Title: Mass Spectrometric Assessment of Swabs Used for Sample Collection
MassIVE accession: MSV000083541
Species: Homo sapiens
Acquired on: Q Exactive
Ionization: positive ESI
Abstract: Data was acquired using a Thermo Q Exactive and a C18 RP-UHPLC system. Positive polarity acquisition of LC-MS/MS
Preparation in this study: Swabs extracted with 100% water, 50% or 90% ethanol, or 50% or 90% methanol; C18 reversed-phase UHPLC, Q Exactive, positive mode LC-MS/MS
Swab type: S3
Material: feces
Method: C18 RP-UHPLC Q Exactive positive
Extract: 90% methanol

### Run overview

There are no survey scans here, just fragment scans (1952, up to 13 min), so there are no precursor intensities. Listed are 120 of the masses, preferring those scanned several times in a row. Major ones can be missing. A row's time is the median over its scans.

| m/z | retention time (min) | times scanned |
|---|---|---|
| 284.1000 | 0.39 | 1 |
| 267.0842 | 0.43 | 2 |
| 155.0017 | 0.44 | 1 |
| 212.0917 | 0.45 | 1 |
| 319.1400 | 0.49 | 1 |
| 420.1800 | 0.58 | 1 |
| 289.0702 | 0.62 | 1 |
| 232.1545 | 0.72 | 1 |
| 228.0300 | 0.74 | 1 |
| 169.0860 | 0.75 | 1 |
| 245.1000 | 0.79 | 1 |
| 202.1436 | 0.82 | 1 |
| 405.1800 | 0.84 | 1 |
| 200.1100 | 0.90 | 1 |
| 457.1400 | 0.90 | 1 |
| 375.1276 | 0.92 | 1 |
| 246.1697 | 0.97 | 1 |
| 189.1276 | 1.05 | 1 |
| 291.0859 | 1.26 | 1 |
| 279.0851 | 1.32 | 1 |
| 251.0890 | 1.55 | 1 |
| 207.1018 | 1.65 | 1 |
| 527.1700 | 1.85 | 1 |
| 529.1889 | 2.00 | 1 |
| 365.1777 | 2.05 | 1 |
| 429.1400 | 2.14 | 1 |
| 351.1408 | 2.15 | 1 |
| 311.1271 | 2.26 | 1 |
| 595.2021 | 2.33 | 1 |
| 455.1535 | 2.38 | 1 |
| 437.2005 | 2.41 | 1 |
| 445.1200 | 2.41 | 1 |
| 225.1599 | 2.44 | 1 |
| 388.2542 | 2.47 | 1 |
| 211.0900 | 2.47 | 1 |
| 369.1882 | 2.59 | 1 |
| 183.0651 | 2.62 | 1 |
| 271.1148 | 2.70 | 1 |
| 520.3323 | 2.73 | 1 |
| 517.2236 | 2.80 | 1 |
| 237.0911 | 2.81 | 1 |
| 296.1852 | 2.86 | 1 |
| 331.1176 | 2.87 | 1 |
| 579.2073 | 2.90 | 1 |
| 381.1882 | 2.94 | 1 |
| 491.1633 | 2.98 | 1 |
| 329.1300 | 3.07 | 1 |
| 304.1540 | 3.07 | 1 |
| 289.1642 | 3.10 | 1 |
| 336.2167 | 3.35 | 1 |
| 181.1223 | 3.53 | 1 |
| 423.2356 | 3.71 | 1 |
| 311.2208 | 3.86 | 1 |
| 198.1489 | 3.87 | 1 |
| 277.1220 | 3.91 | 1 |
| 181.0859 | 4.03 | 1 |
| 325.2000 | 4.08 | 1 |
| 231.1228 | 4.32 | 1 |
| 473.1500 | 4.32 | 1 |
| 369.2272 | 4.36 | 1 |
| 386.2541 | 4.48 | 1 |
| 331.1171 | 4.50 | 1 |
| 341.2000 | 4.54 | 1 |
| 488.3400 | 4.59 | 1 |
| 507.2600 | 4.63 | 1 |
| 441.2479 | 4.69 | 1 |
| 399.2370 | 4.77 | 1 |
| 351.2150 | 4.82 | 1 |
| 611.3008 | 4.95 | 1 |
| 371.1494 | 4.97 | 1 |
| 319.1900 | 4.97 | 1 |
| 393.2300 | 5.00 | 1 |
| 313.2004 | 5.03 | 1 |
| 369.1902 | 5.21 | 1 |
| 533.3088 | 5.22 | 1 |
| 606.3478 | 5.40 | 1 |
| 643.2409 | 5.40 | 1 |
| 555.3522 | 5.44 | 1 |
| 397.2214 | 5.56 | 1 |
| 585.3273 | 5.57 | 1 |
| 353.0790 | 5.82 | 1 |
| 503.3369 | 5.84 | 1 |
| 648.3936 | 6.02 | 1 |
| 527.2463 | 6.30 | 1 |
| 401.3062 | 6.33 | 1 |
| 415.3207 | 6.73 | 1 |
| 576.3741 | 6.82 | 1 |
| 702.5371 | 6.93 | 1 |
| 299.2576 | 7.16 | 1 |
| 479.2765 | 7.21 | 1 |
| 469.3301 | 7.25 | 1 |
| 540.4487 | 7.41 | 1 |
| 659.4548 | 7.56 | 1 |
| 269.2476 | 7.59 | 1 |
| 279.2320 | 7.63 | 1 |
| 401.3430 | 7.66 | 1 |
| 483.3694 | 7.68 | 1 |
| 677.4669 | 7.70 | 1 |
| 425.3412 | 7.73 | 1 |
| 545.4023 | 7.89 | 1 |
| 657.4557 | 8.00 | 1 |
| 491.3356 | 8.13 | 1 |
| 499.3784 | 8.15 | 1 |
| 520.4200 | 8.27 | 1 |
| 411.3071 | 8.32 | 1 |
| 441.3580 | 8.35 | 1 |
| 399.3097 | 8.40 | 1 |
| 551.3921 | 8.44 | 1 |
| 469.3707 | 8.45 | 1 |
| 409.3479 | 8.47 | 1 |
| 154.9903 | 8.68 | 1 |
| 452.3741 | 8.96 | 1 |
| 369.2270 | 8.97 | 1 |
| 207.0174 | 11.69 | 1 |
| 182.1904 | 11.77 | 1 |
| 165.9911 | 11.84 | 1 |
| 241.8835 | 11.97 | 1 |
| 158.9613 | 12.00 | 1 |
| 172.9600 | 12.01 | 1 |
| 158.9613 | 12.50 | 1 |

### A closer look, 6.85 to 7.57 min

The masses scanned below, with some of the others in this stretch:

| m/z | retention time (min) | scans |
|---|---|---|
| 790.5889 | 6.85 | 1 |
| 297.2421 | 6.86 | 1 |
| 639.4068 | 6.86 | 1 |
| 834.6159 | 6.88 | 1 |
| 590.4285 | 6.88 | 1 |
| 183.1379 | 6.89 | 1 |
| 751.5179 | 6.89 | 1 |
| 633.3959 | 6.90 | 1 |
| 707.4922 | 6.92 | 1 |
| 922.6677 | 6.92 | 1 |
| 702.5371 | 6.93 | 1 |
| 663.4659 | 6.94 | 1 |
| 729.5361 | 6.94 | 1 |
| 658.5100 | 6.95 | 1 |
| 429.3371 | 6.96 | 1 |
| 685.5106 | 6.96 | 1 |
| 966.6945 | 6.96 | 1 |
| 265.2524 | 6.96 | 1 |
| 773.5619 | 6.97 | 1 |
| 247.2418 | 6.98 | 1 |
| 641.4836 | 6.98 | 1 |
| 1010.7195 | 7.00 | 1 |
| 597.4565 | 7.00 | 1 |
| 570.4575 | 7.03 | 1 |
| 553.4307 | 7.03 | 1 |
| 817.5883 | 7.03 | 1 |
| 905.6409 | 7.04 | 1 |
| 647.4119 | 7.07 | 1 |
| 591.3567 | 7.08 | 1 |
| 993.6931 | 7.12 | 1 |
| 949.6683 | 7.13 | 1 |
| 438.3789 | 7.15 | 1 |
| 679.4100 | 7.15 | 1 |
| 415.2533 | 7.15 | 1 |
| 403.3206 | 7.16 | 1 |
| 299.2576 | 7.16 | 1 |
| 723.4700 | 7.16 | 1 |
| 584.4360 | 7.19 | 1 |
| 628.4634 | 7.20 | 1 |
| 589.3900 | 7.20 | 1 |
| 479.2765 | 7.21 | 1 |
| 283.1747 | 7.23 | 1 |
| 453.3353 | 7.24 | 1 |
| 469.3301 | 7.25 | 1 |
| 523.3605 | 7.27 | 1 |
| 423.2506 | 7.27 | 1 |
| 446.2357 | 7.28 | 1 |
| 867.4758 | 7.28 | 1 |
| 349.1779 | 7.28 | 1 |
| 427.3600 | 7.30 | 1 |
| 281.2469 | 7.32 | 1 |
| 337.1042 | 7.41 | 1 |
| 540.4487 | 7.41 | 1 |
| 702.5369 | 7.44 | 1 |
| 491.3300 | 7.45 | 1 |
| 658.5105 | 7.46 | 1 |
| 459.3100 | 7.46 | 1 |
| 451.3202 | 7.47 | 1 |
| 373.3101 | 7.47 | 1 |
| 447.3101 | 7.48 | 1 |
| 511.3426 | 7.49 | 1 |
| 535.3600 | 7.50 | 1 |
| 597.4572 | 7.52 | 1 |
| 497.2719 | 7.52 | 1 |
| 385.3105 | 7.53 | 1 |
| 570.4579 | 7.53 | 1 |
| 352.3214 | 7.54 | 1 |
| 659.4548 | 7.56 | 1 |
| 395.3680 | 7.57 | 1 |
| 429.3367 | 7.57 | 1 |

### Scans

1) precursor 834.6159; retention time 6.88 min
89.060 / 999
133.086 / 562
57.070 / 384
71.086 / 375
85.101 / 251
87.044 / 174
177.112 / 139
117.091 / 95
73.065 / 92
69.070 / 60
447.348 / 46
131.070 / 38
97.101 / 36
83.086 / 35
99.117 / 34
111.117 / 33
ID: C41H88NO15+; most likely C41H84O15 as [M+NH4]+. No structure assigned. Estimated probability 0.83.
Candidates for C41H84O15 [M+NH4]+, with the chance of each:
  CCCCCCCCCCCCCOCCOCCOCCOCCOCCOCCOCCOCCOCCOCCOCCOCCOCCOCCO: 0.28
  CC(C)CCCCCCCCCCOCCOCCOCCOCCOCCOCCOCCOCCOCCOCCOCCOCCOCCOCCO: 0.06
  none of these: 0.66
Fragment ions:
  447.348: C28H47O4+
  177.112: C8H17O4+
  117.091: C6H13O2+
  89.060: C4H9O2+
  87.044: C4H7O2+
  85.101: C6H13+
  73.065: C4H9O+
  71.086: C5H11+
  69.070: C5H9+
  57.070: C4H9+

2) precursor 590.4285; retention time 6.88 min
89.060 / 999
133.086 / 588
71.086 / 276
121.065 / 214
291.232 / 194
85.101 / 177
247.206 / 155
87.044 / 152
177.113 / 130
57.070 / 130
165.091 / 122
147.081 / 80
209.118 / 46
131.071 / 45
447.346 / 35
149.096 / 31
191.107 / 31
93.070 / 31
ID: [M+NH4]+ of C31H56O9; a weak lead is CCCCCCCCCc1ccc(OCCOCCOCCOCCOCCOCCOCCOCCO)cc1 or something close to it. Estimated probability 0.52. Class: Phenol ethers.
Candidates for C31H56O9 [M+NH4]+, with the chance of each:
  CCCCCCCCCc1ccc(OCCOCCOCCOCCOCCOCCOCCOCCO)cc1: 0.30
  CCCCCCC(C)(C)c1ccc(OCCOCCOCCOCCOCCOCCOCCOCCO)cc1: 0.20
  none of these: 0.50
Fragment ions:
  291.232: C19H31O2+
  247.206: C17H27O+
  209.118: C12H17O3+
  165.091: C10H13O2+
  147.081: C10H11O+
  131.071: C6H11O3+
  121.065: C8H9O+
  87.044: C4H7O2+
  85.101: C6H13+
  71.086: C5H11+
  57.070: C4H9+

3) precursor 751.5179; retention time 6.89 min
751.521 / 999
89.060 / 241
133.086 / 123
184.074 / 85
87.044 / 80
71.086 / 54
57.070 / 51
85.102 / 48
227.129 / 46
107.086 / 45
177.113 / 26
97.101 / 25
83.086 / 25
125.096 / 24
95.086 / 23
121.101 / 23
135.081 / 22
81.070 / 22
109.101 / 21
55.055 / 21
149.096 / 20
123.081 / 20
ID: Low-mass fragments fit 149.096 C10H13O+, 135.081 C9H11O+, 123.081 C8H11O+, 109.101 C8H13+, 107.086 C8H11+, 97.101 C7H13+, 95.086 C7H11+, 89.060 C4H9O2+, 87.044 C4H7O2+, 85.102 C6H13+, 83.086 C6H11+, 81.070 C6H9+, 71.086 C5H11+, 57.070 C4H9+, 55.055 C4H7+. Possible markers: 89.060 (polyethylene glycol unit).

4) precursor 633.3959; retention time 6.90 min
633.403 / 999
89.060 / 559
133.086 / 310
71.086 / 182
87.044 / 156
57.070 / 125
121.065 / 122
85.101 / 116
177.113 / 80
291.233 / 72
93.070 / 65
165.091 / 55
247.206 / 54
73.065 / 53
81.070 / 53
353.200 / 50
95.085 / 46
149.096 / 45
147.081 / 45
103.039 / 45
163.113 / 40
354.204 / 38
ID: Low-mass fragments fit 163.113 C11H15O+, 149.096 C10H13O+, 121.065 C8H9O+, 103.039 C4H7O3+, 95.085 C7H11+, 93.070 C7H9+, 89.060 C4H9O2+, 87.044 C4H7O2+, 85.101 C6H13+, 81.070 C6H9+, 73.065 C4H9O+, 71.086 C5H11+, 57.070 C4H9+. Possible markers: 89.060 (polyethylene glycol unit). Ranked ion formulas (unconfirmed): C31H57N2O11+ 0.26.

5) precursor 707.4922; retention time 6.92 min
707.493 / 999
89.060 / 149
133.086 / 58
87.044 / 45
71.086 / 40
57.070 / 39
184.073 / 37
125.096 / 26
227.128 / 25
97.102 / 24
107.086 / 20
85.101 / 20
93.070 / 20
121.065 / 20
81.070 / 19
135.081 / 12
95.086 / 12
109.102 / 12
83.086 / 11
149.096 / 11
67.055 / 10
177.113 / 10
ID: C35H72NaO12+; most likely C35H72O12 as [M+Na]+. No structure assigned. This ion alone may not settle the call. Estimated probability 0.89.
Fragment ions:
  707.493: C35H72NaO12+ precursor
  227.128: C12H19O4+
  177.113: C8H17O4+
  149.096: C10H13O+
  135.081: C9H11O+
  121.065: C8H9O+
  109.102: C8H13+
  107.086: C8H11+
  97.102: C7H13+
  95.086: C7H11+
  93.070: C7H9+
  89.060: C4H9O2+
  87.044: C4H7O2+
  85.101: C6H13+
  83.086: C6H11+
  81.070: C6H9+
  71.086: C5H11+
  67.055: C5H7+
  57.070: C4H9+

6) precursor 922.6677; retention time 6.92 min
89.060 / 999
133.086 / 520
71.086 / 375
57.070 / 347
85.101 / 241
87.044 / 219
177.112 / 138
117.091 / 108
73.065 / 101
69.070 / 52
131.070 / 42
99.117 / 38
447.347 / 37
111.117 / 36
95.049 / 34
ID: [M+NH4]+ of C45H92O17; a weak lead is CCCCCCCCCCCCCOCCOCCOCCOCCOCCOCCOCCOCCOCCOCCOCCOCCOCCOCCOCCOCCO or something close to it. Estimated probability 0.51.
Candidates for C45H92O17 [M+NH4]+, with the chance of each:
  CCCCCCCCCCCCCOCCOCCOCCOCCOCCOCCOCCOCCOCCOCCOCCOCCOCCOCCOCCOCCO: 0.33
  CC(C)CCCCCCCCCCOCCOCCOCCOCCOCCOCCOCCOCCOCCOCCOCCOCCOCCOCCOCCOCCO: 0.09
  none of these: 0.58
Fragment ions:
  177.112: C8H17O4+
  131.070: C6H11O3+
  117.091: C6H13O2+
  89.060: C4H9O2+
  87.044: C4H7O2+
  85.101: C6H13+
  73.065: C4H9O+
  71.086: C5H11+
  69.070: C5H9+
  57.070: C4H9+

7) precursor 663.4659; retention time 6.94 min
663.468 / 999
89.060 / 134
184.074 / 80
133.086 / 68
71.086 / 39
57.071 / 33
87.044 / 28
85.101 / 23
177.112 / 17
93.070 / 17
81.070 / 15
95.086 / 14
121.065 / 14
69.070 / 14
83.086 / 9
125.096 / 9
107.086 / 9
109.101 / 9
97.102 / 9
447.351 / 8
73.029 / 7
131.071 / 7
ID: Low-mass fragments fit 121.065 C8H9O+, 109.101 C8H13+, 107.086 C8H11+, 97.102 C7H13+, 95.086 C7H11+, 93.070 C7H9+, 89.060 C4H9O2+, 87.044 C4H7O2+, 85.101 C6H13+, 83.086 C6H11+, 81.070 C6H9+, 73.029 C3H5O2+, 71.086 C5H11+, 69.070 C5H9+, 57.071 C4H9+. Possible markers: 89.060 (polyethylene glycol unit).

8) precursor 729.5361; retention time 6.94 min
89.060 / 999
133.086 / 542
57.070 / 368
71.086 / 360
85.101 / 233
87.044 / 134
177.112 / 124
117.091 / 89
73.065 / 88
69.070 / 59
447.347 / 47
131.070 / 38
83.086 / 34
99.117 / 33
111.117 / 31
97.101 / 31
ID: C37H77O13+; most likely C37H76O13 as [M+H]+. No structure assigned. Estimated probability 0.98. Class: Organooxygen compounds.
Fragment ions:
  177.112: C8H17O4+
  117.091: C6H13O2+
  89.060: C4H9O2+
  87.044: C4H7O2+
  85.101: C6H13+
  73.065: C4H9O+
  71.086: C5H11+
  69.070: C5H9+
  57.070: C4H9+

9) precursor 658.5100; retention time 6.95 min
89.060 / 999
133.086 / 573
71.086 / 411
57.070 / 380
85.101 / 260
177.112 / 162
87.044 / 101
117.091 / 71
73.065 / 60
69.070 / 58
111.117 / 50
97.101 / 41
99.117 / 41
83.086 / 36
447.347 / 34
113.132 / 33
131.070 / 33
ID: [M+NH4]+ of C33H68O11; a weak lead is C13-Alcohol-10-ethoxylate, CCCCCCCCCCCCCOCCOCCOCCOCCOCCOCCOCCOCCOCCOCCO or something close to it. Estimated probability 0.53.
Candidates for C33H68O11 [M+NH4]+, with the chance of each:
  C13-Alcohol-10-ethoxylate, CCCCCCCCCCCCCOCCOCCOCCOCCOCCOCCOCCOCCOCCOCCO: 0.21
  CC(C)CCCCCCCCCCOCCOCCOCCOCCOCCOCCOCCOCCOCCOCCO: 0.04
  none of these: 0.75
Fragment ions:
  177.112: C8H17O4+
  117.091: C6H13O2+
  111.117: C8H15+
  99.117: C7H15+
  97.101: C7H13+
  89.060: C4H9O2+
  87.044: C4H7O2+
  85.101: C6H13+
  73.065: C4H9O+
  71.086: C5H11+
  69.070: C5H9+
  57.070: C4H9+

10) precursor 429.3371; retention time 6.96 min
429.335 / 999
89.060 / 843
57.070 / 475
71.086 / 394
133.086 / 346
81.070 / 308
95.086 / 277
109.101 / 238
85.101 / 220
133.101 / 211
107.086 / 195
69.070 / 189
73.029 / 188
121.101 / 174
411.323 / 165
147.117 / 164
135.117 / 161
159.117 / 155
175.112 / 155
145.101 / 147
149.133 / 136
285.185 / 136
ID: C28H45O3+; most likely C28H44O3 as [M+H]+. No structure assigned. Estimated probability 0.77.
Fragment ions:
  429.335: C28H45O3+ precursor
  285.185: C19H25O2+
  175.112: C12H15O+
  159.117: C12H15+
  149.133: C11H17+
  147.117: C11H15+
  145.101: C11H13+
  135.117: C10H15+
  109.101: C8H13+
  107.086: C8H11+
  95.086: C7H11+
  85.101: C6H13+
  81.070: C6H9+
  73.029: C3H5O2+
  71.086: C5H11+
  69.070: C5H9+
  57.070: C4H9+

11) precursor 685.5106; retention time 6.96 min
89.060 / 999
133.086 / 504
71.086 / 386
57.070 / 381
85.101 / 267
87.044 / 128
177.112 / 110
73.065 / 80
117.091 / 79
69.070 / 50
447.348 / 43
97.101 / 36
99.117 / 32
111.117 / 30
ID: Appears at about the same time as scan 5, and together they fit one molecule, C35H72O12, as [M+Na]+ there and [M+H]+ here. So this ion is probably C35H73O12+.
Fragment ions:
  177.112: C8H17O4+
  117.091: C6H13O2+
  89.060: C4H9O2+
  87.044: C4H7O2+
  85.101: C6H13+
  73.065: C4H9O+
  71.086: C5H11+
  69.070: C5H9+
  57.070: C4H9+

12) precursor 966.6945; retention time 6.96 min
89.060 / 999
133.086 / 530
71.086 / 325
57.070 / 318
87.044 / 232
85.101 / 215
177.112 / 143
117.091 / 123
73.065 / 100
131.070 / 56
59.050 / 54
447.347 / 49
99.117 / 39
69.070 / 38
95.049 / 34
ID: [M+NH4]+ of C47H96O18; a weak lead is CCCCCCCCCCCCCOCCOCCOCCOCCOCCOCCOCCOCCOCCOCCOCCOCCOCCOCCOCCOCCOCCO or something close to it. Estimated probability 0.51.
Candidates for C47H96O18 [M+NH4]+, with the chance of each:
  CCCCCCCCCCCCCOCCOCCOCCOCCOCCOCCOCCOCCOCCOCCOCCOCCOCCOCCOCCOCCOCCO: 0.28
  CC(C)CCCCCCCCCCOCCOCCOCCOCCOCCOCCOCCOCCOCCOCCOCCOCCOCCOCCOCCOCCOCCO: 0.15
  none of these: 0.57
Fragment ions:
  447.347: C28H47O4+
  177.112: C8H17O4+
  131.070: C6H11O3+
  117.091: C6H13O2+
  89.060: C4H9O2+
  87.044: C4H7O2+
  85.101: C6H13+
  73.065: C4H9O+
  71.086: C5H11+
  59.050: C3H7O+
  57.070: C4H9+

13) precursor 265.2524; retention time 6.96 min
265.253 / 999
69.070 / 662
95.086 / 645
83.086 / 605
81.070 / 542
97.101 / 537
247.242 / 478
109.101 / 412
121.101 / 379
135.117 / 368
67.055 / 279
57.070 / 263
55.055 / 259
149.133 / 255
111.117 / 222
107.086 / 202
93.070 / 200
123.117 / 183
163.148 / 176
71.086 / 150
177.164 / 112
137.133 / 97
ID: Ion formula C18H33O+; adduct and structure open. Estimated probability 1.00.
Fragment ions:
  265.253: C18H33O+ precursor
  247.242: C18H31+ loss of H2O
  177.164: C13H21+ loss of C5H12O
  163.148: C12H19+
  149.133: C11H17+
  137.133: C10H17+
  135.117: C10H15+
  123.117: C9H15+
  111.117: C8H15+
  109.101: C8H13+
  107.086: C8H11+
  97.101: C7H13+
  95.086: C7H11+
  93.070: C7H9+
  83.086: C6H11+
  81.070: C6H9+
  71.086: C5H11+
  69.070: C5H9+
  67.055: C5H7+
  57.070: C4H9+
  55.055: C4H7+

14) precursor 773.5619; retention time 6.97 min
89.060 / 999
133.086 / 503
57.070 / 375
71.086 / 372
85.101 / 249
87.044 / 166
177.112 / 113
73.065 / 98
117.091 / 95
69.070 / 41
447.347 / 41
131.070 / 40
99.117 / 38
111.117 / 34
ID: C39H81O14+; most likely C39H80O14 as [M+H]+. No structure assigned. Estimated probability 0.82. Class: Organooxygen compounds.
Candidates for C39H80O14 [M+H]+, with the chance of each:
  CCCCCCCCCCCCCOCCOCCOCCOCCOCCOCCOCCOCCOCCOCCOCCOCCOCCO: 0.29
  CC(C)CCCCCCCCCCOCCOCCOCCOCCOCCOCCOCCOCCOCCOCCOCCOCCOCCO: 0.04
  none of these: 0.67
Fragment ions:
  177.112: C8H17O4+
  117.091: C6H13O2+
  89.060: C4H9O2+
  87.044: C4H7O2+
  85.101: C6H13+
  73.065: C4H9O+
  71.086: C5H11+
  69.070: C5H9+
  57.070: C4H9+

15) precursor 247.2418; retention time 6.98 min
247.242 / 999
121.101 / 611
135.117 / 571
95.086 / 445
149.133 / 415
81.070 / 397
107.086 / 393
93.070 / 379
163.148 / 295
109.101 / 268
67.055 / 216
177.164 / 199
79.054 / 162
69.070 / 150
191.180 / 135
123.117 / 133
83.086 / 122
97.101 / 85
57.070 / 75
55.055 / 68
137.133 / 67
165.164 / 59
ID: Ion formula C18H31+; adduct and structure open. Estimated probability 1.00.
Fragment ions:
  247.242: C18H31+ precursor
  191.180: C14H23+ loss of C4H8
  177.164: C13H21+ loss of C5H10
  165.164: C12H21+ loss of C6H10
  163.148: C12H19+ loss of C6H12
  149.133: C11H17+ loss of C7H14
  137.133: C10H17+
  135.117: C10H15+
  123.117: C9H15+
  109.101: C8H13+
  107.086: C8H11+
  97.101: C7H13+
  95.086: C7H11+
  93.070: C7H9+
  83.086: C6H11+
  81.070: C6H9+
  79.054: C6H7+
  69.070: C5H9+
  67.055: C5H7+
  57.070: C4H9+
  55.055: C4H7+

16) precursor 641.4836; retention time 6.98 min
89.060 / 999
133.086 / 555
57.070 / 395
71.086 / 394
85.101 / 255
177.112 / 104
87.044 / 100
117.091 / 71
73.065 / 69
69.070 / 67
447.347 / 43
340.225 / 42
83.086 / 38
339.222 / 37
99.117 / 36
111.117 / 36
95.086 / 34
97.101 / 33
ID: Comes out with scan 9, and together they fit one molecule, C33H68O11, as [M+NH4]+ there and [M+H]+ here. The ion is then C33H69O11+.
Fragment ions:
  177.112: C8H17O4+
  117.091: C6H13O2+
  89.060: C4H9O2+
  87.044: C4H7O2+
  85.101: C6H13+
  73.065: C4H9O+
  71.086: C5H11+
  69.070: C5H9+
  57.070: C4H9+

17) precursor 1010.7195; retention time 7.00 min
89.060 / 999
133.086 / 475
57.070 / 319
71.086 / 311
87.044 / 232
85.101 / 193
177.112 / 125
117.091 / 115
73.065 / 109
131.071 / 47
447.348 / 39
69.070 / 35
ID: C49H104NO19+; most likely C49H100O19 as [M+NH4]+. No structure assigned. Estimated probability 0.84.
Candidates for C49H100O19 [M+NH4]+, with the chance of each:
  CCCCCCCCCCCCCOCCOCCOCCOCCOCCOCCOCCOCCOCCOCCOCCOCCOCCOCCOCCOCCOCCOCCO: 0.18
  CC(C)CCCCCCCCCCOCCOCCOCCOCCOCCOCCOCCOCCOCCOCCOCCOCCOCCOCCOCCOCCOCCOCCO: 0.05
  none of these: 0.77
Fragment ions:
  177.112: C8H17O4+
  131.071: C6H11O3+
  117.091: C6H13O2+
  89.060: C4H9O2+
  87.044: C4H7O2+
  85.101: C6H13+
  73.065: C4H9O+
  71.086: C5H11+
  57.070: C4H9+

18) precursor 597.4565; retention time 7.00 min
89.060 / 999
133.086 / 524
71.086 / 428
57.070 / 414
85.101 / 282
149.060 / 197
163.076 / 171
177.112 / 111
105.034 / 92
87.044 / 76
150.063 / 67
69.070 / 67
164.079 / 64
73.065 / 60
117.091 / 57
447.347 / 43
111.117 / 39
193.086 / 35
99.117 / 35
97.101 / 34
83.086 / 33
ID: C31H65O10+; most likely C31H64O10 as [M+H]+. No structure assigned. Estimated probability 0.98.
Candidates for C31H64O10 [M+H]+, with the chance of each:
  CCCCCCCCCCCCCOCCOCCOCCOCCOCCOCCOCCOCCOCCO: 0.29
  CC(C)CCCCCCCCCCOCCOCCOCCOCCOCCOCCOCCOCCOCCO: 0.06
  CCCCCCCCCCC(C)COCCOCCOCCOCCOCCOCCOCCOCCOCCO: 0.03
  none of these: 0.62
Fragment ions:
  177.112: C8H17O4+
  163.076: C10H11O2+
  149.060: C9H9O2+
  117.091: C6H13O2+
  105.034: C7H5O+
  89.060: C4H9O2+
  87.044: C4H7O2+
  85.101: C6H13+
  73.065: C4H9O+
  71.086: C5H11+
  69.070: C5H9+
  57.070: C4H9+

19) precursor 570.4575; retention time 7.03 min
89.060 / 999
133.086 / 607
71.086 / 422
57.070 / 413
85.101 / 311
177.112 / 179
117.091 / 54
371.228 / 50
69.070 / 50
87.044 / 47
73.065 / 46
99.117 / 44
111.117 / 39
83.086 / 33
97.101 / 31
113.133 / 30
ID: [M+NH4]+ of C29H60O9; a weak lead is CCCCCCCCCCCCCOCCOCCOCCOCCOCCOCCOCCOCCO or something close to it. Estimated probability 0.52.
Candidates for C29H60O9 [M+NH4]+, with the chance of each:
  CCCCCCCCCCCCCOCCOCCOCCOCCOCCOCCOCCOCCO: 0.24
  CC(C)CCCCCCCCCCOCCOCCOCCOCCOCCOCCOCCOCCO: 0.10
  none of these: 0.66
Fragment ions:
  371.228: C16H35O9+
  177.112: C8H17O4+
  117.091: C6H13O2+
  99.117: C7H15+
  89.060: C4H9O2+
  87.044: C4H7O2+
  85.101: C6H13+
  73.065: C4H9O+
  71.086: C5H11+
  69.070: C5H9+
  57.070: C4H9+

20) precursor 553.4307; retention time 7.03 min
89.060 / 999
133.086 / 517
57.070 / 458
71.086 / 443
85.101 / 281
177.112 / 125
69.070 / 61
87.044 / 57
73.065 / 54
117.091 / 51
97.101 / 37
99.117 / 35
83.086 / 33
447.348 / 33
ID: Comes out with scan 19, and together they fit one molecule, C29H60O9, as [M+NH4]+ there and [M+H]+ here. So this ion is probably C29H61O9+.
Candidates for C29H60O9 [M+H]+, with the chance of each:
  CCCCCCCCCCCCCOCCOCCOCCOCCOCCOCCOCCOCCO: 0.27
  CCCCCCC(C)CCCCCOCCOCCOCCOCCOCCOCCOCCOCCO (in silico): 0.03
  none of these: 0.70
Fragment ions:
  177.112: C8H17O4+
  117.091: C6H13O2+
  89.060: C4H9O2+
  87.044: C4H7O2+
  85.101: C6H13+
  73.065: C4H9O+
  71.086: C5H11+
  69.070: C5H9+
  57.070: C4H9+

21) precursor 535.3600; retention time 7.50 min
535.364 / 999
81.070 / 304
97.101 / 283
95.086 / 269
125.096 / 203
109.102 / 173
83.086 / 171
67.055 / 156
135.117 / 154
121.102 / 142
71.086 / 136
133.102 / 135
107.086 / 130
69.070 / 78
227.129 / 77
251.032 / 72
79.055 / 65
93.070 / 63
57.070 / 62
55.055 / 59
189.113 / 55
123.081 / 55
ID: Low-mass fragments fit 135.117 C10H15+, 123.081 C8H11O+, 109.102 C8H13+, 107.086 C8H11+, 97.101 C7H13+, 95.086 C7H11+, 93.070 C7H9+, 83.086 C6H11+, 81.070 C6H9+, 79.055 C6H7+, 71.086 C5H11+, 69.070 C5H9+, 67.055 C5H7+, 57.070 C4H9+, 55.055 C4H7+. Ranked ion formulas (unconfirmed): C29H52NaO7+ 0.29.

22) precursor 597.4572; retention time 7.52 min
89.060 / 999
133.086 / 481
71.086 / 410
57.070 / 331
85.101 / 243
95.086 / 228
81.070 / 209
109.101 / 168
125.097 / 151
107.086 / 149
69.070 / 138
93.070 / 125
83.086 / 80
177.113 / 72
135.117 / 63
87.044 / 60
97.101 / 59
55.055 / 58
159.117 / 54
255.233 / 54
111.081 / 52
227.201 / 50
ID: Ion formula probably C31H65O10+. Estimated probability 0.81. Class: Organooxygen compounds.
Fragment ions:
  255.233: C16H31O2+
  227.201: C14H27O2+
  177.113: C8H17O4+
  159.117: C12H15+
  135.117: C10H15+
  111.081: C7H11O+
  109.101: C8H13+
  107.086: C8H11+
  97.101: C7H13+
  95.086: C7H11+
  93.070: C7H9+
  89.060: C4H9O2+
  87.044: C4H7O2+
  85.101: C6H13+
  83.086: C6H11+
  81.070: C6H9+
  71.086: C5H11+
  69.070: C5H9+
  57.070: C4H9+
  55.055: C4H7+

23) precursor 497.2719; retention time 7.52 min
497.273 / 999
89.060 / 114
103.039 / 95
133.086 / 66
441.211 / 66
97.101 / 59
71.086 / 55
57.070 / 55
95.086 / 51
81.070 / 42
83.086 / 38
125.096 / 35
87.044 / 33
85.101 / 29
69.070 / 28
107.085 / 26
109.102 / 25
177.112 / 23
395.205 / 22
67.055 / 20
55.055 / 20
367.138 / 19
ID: C24H42NaO9+; most likely C24H42O9 as [M+Na]+. No structure assigned. This scan alone may not settle the call. Estimated probability 0.86.
Fragment ions:
  497.273: C24H42NaO9+ precursor
  441.211: C20H34NaO9+ loss of C4H8
  367.138: C16H24NaO8+
  177.112: C8H17O4+
  109.102: C8H13+
  107.085: C8H11+
  103.039: C4H7O3+
  97.101: C7H13+
  95.086: C7H11+
  89.060: C4H9O2+
  87.044: C4H7O2+
  85.101: C6H13+
  83.086: C6H11+
  81.070: C6H9+
  71.086: C5H11+
  69.070: C5H9+
  67.055: C5H7+
  57.070: C4H9+
  55.055: C4H7+

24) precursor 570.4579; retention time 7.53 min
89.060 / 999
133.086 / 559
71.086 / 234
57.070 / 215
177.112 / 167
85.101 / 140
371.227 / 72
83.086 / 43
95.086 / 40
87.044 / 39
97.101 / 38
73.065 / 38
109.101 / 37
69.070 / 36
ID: [M+NH4]+ of C29H60O9; a weak lead is CCCCCCCCCCCCCOCCOCCOCCOCCOCCOCCOCCOCCO or something close to it. Estimated probability 0.52.
Candidates for C29H60O9 [M+NH4]+, with the chance of each:
  CCCCCCCCCCCCCOCCOCCOCCOCCOCCOCCOCCOCCO: 0.24
  CC(C)CCCCCCCCCCOCCOCCOCCOCCOCCOCCOCCOCCO: 0.10
  none of these: 0.66
Fragment ions:
  371.227: C16H35O9+
  177.112: C8H17O4+
  89.060: C4H9O2+
  85.101: C6H13+
  83.086: C6H11+
  71.086: C5H11+
  57.070: C4H9+

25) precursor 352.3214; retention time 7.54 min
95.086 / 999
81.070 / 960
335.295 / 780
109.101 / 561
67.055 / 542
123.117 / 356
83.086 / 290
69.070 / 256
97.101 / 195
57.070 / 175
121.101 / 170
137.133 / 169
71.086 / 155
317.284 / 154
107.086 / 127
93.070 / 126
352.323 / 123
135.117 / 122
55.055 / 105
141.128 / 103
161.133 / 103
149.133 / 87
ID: A weak lead: FA 22:3, C22H38O2, [M+NH4]+. Estimated probability 0.54.
Fragment ions:
  352.323: C22H42NO2+ precursor
  335.295: C22H39O2+ loss of NH3
  317.284: C22H37O+ loss of H2O + NH3
  161.133: C12H17+
  149.133: C11H17+
  141.128: C9H17O+
  137.133: C10H17+
  135.117: C10H15+
  123.117: C9H15+
  109.101: C8H13+
  107.086: C8H11+
  97.101: C7H13+
  95.086: C7H11+
  93.070: C7H9+
  83.086: C6H11+
  81.070: C6H9+
  71.086: C5H11+
  69.070: C5H9+
  67.055: C5H7+
  57.070: C4H9+
  55.055: C4H7+

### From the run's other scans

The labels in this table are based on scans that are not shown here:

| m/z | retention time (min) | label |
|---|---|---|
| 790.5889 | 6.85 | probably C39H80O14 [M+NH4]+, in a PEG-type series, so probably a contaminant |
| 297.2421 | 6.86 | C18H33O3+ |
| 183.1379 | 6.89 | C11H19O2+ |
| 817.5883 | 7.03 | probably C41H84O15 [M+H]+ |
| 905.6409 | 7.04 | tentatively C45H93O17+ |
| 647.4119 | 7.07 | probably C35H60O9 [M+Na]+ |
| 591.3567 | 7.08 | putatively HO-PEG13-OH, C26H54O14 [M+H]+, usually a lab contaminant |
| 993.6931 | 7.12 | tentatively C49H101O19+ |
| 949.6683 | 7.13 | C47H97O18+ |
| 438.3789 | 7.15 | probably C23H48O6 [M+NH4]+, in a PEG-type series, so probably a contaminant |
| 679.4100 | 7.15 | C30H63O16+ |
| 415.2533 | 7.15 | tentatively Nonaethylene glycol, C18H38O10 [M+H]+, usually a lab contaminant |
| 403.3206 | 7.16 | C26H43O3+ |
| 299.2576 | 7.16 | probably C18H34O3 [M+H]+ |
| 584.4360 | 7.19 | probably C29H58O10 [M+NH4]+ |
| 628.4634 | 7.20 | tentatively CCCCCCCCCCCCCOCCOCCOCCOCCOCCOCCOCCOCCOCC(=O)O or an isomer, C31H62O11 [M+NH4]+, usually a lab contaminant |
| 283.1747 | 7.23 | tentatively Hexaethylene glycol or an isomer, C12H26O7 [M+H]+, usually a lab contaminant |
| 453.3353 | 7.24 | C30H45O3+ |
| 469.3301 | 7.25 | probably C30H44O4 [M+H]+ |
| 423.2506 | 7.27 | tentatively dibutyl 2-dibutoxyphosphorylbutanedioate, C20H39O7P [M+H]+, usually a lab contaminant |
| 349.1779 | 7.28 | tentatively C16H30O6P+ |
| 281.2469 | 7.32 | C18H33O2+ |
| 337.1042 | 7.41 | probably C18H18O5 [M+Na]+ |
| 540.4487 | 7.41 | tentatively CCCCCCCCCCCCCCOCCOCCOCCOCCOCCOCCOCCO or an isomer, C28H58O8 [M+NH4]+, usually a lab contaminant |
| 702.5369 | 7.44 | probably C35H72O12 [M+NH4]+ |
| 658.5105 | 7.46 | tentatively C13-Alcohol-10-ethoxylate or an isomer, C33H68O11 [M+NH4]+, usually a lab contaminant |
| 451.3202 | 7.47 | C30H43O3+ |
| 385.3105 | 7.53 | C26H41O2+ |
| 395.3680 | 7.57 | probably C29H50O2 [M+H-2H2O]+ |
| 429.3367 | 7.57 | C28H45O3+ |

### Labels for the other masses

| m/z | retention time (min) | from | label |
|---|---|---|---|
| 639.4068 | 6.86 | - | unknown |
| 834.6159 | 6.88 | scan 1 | probably C41H84O15 [M+NH4]+, in a PEG-type series, so probably a contaminant |
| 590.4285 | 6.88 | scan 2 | tentatively CCCCCCCCCc1ccc(OCCOCCOCCOCCOCCOCCOCCOCCO)cc1 or an isomer, C31H56O9 [M+NH4]+, usually a lab contaminant |
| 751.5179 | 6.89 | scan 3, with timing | probably [M+Na]+ of the molecule that gives 729.5361 (C37H76O13) |
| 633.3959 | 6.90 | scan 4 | unknown |
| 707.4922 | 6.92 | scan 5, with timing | probably [M+Na]+ of the molecule that gives 685.5106 (C35H72O12) |
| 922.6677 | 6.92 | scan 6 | tentatively CCCCCCCCCCCCCOCCOCCOCCOCCOCCOCCOCCOCCOCCOCCOCCOCCOCCOCCOCCOCCO or an isomer, C45H92O17 [M+NH4]+, usually a lab contaminant |
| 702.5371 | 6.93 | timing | probably [M+NH4]+ of the molecule that gives 685.5106 (C35H72O12) |
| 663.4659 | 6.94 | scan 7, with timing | probably [M+Na]+ of the molecule that gives 658.5100 (tentatively C13-Alcohol-10-ethoxylate or an isomer), usually a lab contaminant |
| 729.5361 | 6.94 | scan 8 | probably C37H76O13 [M+H]+ |
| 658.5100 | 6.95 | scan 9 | tentatively C13-Alcohol-10-ethoxylate or an isomer, C33H68O11 [M+NH4]+, usually a lab contaminant |
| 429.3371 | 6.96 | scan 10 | probably C28H44O3 [M+H]+ |
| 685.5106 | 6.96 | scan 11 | probably C35H72O12 [M+H]+ |
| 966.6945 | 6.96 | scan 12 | tentatively CCCCCCCCCCCCCOCCOCCOCCOCCOCCOCCOCCOCCOCCOCCOCCOCCOCCOCCOCCOCCOCCO or an isomer, C47H96O18 [M+NH4]+, usually a lab contaminant |
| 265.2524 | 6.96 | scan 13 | C18H33O+ |
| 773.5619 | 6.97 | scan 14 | probably C39H80O14 [M+H]+ |
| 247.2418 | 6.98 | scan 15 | C18H31+ |
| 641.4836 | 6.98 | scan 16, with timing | probably [M+H]+ of the molecule that gives 658.5100 (tentatively C13-Alcohol-10-ethoxylate or an isomer), usually a lab contaminant |
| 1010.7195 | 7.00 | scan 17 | probably C49H100O19 [M+NH4]+, in a PEG-type series, so probably a contaminant |
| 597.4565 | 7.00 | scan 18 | probably C31H64O10 [M+H]+ |
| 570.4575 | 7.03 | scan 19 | tentatively CCCCCCCCCCCCCOCCOCCOCCOCCOCCOCCOCCOCCO or an isomer, C29H60O9 [M+NH4]+, usually a lab contaminant |
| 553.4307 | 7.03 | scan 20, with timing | probably [M+H]+ of the molecule that gives 570.4575 (tentatively CCCCCCCCCCCCCOCCOCCOCCOCCOCCOCCOCCOCCO or an isomer), usually a lab contaminant |
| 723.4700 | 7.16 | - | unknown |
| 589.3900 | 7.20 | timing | probably [M+Na]+ of the molecule that gives 584.4360 (C29H58O10) |
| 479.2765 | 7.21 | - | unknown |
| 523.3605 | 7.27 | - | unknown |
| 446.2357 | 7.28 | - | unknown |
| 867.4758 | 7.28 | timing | probably [2M+Na]+ of the molecule that gives 423.2506 (tentatively dibutyl 2-dibutoxyphosphorylbutanedioate), usually a lab contaminant |
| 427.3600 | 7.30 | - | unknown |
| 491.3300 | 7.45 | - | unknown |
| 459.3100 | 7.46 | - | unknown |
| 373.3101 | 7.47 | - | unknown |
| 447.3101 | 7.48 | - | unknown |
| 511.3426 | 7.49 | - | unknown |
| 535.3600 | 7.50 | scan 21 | unknown |
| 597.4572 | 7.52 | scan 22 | tentatively C31H65O10+ |
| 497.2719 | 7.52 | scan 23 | probably C24H42O9 [M+Na]+ |
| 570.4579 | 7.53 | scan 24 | tentatively CCCCCCCCCCCCCOCCOCCOCCOCCOCCOCCOCCOCCO or an isomer, C29H60O9 [M+NH4]+, usually a lab contaminant |
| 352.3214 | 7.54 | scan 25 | tentatively FA 22:3, C22H38O2 [M+NH4]+ |
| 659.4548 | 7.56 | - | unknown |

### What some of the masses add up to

- At 6.94 min, 2 masses probably come from one molecule, C37H76O13: 729.5361 [M+H]+ and 751.5179 [M+Na]+.
- At 6.95 min, 3 masses probably come from one molecule, tentatively C13-Alcohol-10-ethoxylate or an isomer (C33H68O11), usually a lab contaminant: 658.5100 [M+NH4]+, 641.4836 [M+H]+ and 663.4659 [M+Na]+.
- At 6.96 min, 3 masses probably come from one molecule, C35H72O12: 685.5106 [M+H]+, 707.4922 [M+Na]+ and 702.5371 [M+NH4]+.
- At 7.03 min, 2 masses probably come from one molecule, tentatively CCCCCCCCCCCCCOCCOCCOCCOCCOCCOCCOCCOCCO or an isomer (C29H60O9), usually a lab contaminant: 570.4575 [M+NH4]+ and 553.4307 [M+H]+.
- At 7.19 min, 2 masses probably come from one molecule, C29H58O10: 584.4360 [M+NH4]+ and 589.3900 [M+Na]+.
- At 7.27 min, 2 masses probably come from one molecule, tentatively dibutyl 2-dibutoxyphosphorylbutanedioate (C20H39O7P), usually a lab contaminant: 423.2506 [M+H]+ and 867.4758 [2M+Na]+.